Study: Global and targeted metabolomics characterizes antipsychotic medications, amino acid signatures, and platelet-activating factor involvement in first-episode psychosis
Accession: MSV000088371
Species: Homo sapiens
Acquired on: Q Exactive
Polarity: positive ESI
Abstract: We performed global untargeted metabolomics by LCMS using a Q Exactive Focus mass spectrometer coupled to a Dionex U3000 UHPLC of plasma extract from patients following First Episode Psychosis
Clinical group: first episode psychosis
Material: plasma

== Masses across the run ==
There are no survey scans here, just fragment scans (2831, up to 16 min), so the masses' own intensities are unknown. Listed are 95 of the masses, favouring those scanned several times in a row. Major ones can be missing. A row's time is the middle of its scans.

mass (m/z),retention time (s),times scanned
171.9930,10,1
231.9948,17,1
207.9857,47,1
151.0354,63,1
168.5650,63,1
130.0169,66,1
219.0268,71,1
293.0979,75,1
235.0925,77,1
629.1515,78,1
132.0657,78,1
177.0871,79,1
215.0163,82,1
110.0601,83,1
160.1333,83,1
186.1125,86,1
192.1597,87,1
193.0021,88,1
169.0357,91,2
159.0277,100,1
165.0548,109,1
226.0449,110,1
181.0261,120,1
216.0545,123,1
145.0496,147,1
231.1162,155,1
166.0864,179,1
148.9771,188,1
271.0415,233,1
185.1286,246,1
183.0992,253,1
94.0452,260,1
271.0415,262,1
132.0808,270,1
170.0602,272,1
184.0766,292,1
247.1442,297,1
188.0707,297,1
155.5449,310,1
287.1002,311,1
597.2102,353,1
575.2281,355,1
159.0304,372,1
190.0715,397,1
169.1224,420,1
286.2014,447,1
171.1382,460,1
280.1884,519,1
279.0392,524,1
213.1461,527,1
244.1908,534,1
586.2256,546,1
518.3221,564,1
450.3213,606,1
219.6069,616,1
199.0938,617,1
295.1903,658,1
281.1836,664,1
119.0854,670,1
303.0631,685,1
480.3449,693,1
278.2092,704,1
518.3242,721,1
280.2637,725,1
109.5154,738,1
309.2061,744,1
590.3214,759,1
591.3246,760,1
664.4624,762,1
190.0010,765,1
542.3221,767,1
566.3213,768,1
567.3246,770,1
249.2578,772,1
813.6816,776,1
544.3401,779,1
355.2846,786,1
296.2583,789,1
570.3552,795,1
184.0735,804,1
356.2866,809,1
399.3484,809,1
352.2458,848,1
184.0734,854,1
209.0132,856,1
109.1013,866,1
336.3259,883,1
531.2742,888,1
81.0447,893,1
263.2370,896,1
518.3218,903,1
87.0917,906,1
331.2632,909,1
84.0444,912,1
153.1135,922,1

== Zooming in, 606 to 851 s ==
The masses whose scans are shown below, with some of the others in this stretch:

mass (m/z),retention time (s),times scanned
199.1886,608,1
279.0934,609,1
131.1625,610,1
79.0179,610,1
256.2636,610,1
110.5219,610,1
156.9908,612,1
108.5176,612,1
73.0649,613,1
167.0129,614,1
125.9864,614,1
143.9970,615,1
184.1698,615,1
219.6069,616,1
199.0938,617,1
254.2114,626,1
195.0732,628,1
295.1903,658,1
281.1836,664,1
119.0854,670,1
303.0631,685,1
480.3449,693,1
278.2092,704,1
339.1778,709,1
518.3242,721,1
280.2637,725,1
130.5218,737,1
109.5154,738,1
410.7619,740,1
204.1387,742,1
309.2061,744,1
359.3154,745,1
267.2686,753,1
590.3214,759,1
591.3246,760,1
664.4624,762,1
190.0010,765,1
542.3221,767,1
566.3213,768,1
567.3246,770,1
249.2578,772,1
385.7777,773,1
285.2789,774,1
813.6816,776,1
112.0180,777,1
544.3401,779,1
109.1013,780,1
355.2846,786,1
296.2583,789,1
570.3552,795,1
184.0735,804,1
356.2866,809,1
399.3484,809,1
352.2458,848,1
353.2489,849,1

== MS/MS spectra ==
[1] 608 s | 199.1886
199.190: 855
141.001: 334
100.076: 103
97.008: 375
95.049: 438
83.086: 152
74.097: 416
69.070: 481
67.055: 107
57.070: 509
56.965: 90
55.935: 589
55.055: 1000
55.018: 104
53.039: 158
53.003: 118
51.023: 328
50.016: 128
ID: Likely formula C12H23NO ([M+H]+, ion C12H24NO+). What was isolated is the M+1 isotope of that ion. (p = 0.92)

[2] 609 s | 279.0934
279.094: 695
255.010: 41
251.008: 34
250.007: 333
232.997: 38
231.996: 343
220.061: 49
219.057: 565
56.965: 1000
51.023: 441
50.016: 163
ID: Ion formula C18H16OP+; adduct and structure open. Much of the strong signal is not assigned to this ion.

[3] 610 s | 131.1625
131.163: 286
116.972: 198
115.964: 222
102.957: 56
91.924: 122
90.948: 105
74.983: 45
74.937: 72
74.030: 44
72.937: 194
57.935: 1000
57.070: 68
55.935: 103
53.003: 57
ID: Reads as inorganic or metal-containing ion. (p = 0.80)

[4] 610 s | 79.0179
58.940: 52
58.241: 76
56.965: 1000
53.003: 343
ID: Ion formula C5H3O+; adduct and structure open. May be an in-source fragment. Much of the strong signal is not assigned to this ion.

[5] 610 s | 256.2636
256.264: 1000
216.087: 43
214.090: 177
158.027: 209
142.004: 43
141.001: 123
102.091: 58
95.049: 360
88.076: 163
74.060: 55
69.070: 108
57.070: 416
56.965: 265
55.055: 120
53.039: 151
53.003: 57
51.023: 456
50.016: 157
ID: [M+H]+ of C16H33NO; a weak lead is Palmitamide, CCCCCCCCCCCCCCCC(N)=O or something close to it. (p = 0.64). Likely class: Fatty Acyls.
Annotated peaks: 51.023 = C4H3+; 53.039 = C4H5+; 55.055 = C4H7+; 57.070 = C4H9+ loss of C12H25NO; 69.070 = C5H9+ loss of C11H25NO; 74.060 = C3H8NO+ loss of C13H26; 88.076 = C4H10NO+ loss of C12H24; 102.091 = C5H12NO+ loss of C11H22; 256.264 = C16H34NO+ (precursor)
Ranked candidates for C16H33NO [M+H]+: Palmitamide, CCCCCCCCCCCCCCCC(N)=O, p=31%; other, p=69%

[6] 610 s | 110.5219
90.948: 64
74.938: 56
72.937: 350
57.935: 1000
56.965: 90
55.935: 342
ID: Reads as inorganic or metal-containing ion. (p = 0.80)

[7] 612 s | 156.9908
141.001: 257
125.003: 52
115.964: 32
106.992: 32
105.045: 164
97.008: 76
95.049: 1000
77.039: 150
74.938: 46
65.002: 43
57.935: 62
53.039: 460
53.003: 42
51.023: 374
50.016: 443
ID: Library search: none. No confident formula.

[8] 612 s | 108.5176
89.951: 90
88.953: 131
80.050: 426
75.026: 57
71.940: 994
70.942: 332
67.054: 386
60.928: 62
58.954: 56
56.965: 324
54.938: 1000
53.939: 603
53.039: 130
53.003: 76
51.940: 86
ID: Reads as inorganic or metal-containing ion. (p = 0.80)

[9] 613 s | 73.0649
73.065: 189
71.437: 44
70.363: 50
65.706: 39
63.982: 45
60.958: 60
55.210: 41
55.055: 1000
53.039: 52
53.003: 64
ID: Likely formula C4H8O ([M+H]+, ion C4H9O+). (p = 0.95).
Annotated peaks: 55.055 = C4H7+ loss of H2O; 73.065 = C4H9O+ (precursor)
Ranked candidates for C4H8O [M+H]+: Tetrahydrofuran, C1CCOC1, p=34%; Butanone, CCC(C)=O, p=8%; 2-methylpropanal, CC(C)C=O, p=6%; Cyclobutanol, OC1CCC1, p=3%; other, p=49%

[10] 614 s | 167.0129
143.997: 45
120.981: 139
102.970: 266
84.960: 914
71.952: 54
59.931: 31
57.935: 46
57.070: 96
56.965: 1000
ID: Reads as inorganic or metal-containing ion. (p = 0.80)

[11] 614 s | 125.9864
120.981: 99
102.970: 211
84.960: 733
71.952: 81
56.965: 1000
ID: Reads as inorganic or metal-containing ion. (p = 0.80)

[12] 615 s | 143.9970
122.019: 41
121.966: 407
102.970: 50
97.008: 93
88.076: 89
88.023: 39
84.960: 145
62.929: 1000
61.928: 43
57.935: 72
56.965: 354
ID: Reads as inorganic or metal-containing ion. (p = 0.80)

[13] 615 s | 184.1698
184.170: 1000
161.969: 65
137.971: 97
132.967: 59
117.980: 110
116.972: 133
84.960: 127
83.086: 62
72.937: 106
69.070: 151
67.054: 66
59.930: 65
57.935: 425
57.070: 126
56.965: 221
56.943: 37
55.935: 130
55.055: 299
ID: Best ion formula, uncertain: C11H22NO+.

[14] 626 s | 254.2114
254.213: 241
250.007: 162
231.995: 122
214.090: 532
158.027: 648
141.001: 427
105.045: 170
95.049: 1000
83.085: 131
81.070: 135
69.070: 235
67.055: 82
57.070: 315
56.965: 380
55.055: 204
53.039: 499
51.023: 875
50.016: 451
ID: Best ion formula, uncertain: C15H28NO2+. This ion alone may not settle the call. (p = 0.88).
Annotated peaks: 50.016 = C4H2+•; 51.023 = C4H3+; 53.039 = C4H5+; 55.055 = C4H7+ loss of C11H21NO2; 57.070 = C4H9+ loss of C11H19NO2; 67.055 = C5H7+ loss of C10H21NO2; 69.070 = C5H9+ loss of C10H19NO2; 81.070 = C6H9+ loss of C9H19NO2; 83.085 = C6H11+ loss of C9H17NO2; 95.049 = C6H7O+ loss of C9H21NO; 254.213 = C15H28NO2+ (precursor)

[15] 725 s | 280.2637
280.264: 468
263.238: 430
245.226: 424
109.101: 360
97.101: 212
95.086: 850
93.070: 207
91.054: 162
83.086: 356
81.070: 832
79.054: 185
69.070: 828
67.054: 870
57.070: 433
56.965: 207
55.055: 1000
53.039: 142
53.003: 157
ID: Ion formula C18H34NO+; adduct and structure open. (p = 1.00). Likely class: Fatty Acyls.
Annotated peaks: 53.003 = C3HO+; 53.039 = C4H5+; 55.055 = C4H7+; 57.070 = C4H9+; 67.054 = C5H7+; 69.070 = C5H9+; 79.054 = C6H7+; 81.070 = C6H9+ loss of C12H25NO; 83.086 = C6H11+ loss of C12H23NO; 91.054 = C7H7+; 93.070 = C7H9+ loss of C11H25NO; 95.086 = C7H11+ loss of C11H23NO; 97.101 = C7H13+ loss of C11H21NO; 109.101 = C8H13+ loss of C10H21NO; 245.226 = C18H29+ loss of H2O + NH3; 263.238 = C18H31O+ loss of NH3; 280.264 = C18H34NO+ (precursor)

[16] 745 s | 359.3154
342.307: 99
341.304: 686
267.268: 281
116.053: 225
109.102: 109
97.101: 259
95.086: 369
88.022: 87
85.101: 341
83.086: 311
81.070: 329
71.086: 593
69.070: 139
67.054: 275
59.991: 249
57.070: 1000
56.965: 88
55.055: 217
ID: Likely the lipid MG 18:0 (C21H42O4, [M+H]+). (p = 0.74).
Annotated peaks: 55.055 = C4H7+; 57.070 = C4H9+; 67.054 = C5H7+; 69.070 = C5H9+; 71.086 = C5H11+; 81.070 = C6H9+; 83.086 = C6H11+; 85.101 = C6H13+; 95.086 = C7H11+; 97.101 = C7H13+; 109.102 = C8H13+; 267.268 = C18H35O+ loss of C3H8O3

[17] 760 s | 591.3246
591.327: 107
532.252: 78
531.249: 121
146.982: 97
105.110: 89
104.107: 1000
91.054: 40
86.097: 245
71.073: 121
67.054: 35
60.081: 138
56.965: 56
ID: A weak lead: LPC 22:6, C30H50NO7P, [M+Na]+. What was isolated is the M+1 isotope of that ion. (p = 0.63)

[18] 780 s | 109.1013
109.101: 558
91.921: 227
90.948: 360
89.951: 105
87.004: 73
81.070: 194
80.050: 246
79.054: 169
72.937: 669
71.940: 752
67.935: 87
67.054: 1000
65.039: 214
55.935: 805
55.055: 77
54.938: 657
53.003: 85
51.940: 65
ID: Ion formula C8H13+; adduct and structure open. May be an in-source fragment. Much of the strong signal is not assigned to this ion.

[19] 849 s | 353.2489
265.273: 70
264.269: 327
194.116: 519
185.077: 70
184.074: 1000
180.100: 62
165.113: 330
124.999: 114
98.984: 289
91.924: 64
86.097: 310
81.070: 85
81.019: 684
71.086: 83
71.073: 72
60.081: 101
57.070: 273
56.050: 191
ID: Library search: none. No confident formula. Low-mass fragments fit 86.097 C5H12N+, 81.070 C6H9+, 71.086 C5H11+, 60.081 C3H10N+, 57.070 C4H9+, 56.050 C3H6N+.

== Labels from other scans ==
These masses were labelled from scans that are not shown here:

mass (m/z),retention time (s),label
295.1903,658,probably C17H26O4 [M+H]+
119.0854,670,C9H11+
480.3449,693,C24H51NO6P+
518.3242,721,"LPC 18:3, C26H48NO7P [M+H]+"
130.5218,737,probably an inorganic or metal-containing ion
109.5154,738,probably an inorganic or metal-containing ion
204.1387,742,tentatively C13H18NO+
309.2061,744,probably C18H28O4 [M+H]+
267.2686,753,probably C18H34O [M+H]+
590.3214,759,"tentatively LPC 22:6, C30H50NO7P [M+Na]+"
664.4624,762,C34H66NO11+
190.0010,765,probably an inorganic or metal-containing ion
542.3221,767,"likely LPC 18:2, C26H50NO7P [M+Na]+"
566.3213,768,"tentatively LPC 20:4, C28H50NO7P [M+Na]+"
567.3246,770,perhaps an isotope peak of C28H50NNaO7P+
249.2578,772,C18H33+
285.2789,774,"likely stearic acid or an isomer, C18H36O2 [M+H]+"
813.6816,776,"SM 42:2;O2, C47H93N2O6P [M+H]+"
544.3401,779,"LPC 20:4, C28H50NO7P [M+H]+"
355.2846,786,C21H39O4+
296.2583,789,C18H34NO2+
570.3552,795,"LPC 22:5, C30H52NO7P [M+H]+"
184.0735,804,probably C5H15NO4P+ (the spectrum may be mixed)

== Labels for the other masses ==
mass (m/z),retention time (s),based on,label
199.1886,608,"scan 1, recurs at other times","perhaps an isotope peak of C12H24NO+ (perhaps background, or a peak's tail)"
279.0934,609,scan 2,probably C18H16OP+ (the spectrum may be mixed)
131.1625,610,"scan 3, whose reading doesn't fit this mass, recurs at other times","unlabelled (perhaps background, or a peak's tail)"
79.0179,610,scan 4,probably C5H3O+ (the spectrum may be mixed)
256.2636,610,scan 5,"tentatively Palmitamide or an isomer, C16H33NO [M+H]+, usually a lab contaminant"
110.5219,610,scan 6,probably an inorganic or metal-containing ion
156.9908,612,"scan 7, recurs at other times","unlabelled (perhaps background, or a peak's tail)"
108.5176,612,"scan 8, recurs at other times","probably an inorganic or metal-containing ion (perhaps background, or a peak's tail)"
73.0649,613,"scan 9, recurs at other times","probably C4H8O [M+H]+ (perhaps background, or a peak's tail)"
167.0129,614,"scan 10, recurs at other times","probably an inorganic or metal-containing ion (perhaps background, or a peak's tail)"
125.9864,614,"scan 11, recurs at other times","probably an inorganic or metal-containing ion (perhaps background, or a peak's tail)"
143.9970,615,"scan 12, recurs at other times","probably an inorganic or metal-containing ion (perhaps background, or a peak's tail)"
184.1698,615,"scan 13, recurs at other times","tentatively C11H22NO+ (perhaps background, or a peak's tail)"
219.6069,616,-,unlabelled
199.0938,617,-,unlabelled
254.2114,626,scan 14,tentatively C15H28NO2+
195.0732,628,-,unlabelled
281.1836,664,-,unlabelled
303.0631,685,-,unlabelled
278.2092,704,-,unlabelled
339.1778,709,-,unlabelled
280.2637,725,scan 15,C18H34NO+
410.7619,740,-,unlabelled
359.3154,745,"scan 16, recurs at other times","likely MG 18:0, C21H42O4 [M+H]+ (perhaps background, or a peak's tail)"
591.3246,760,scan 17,perhaps an isotope peak of C30H50NNaO7P+
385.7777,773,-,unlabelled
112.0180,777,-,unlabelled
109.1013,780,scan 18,probably C8H13+ (the spectrum may be mixed)
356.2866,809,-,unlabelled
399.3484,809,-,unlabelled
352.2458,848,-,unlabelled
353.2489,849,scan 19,unlabelled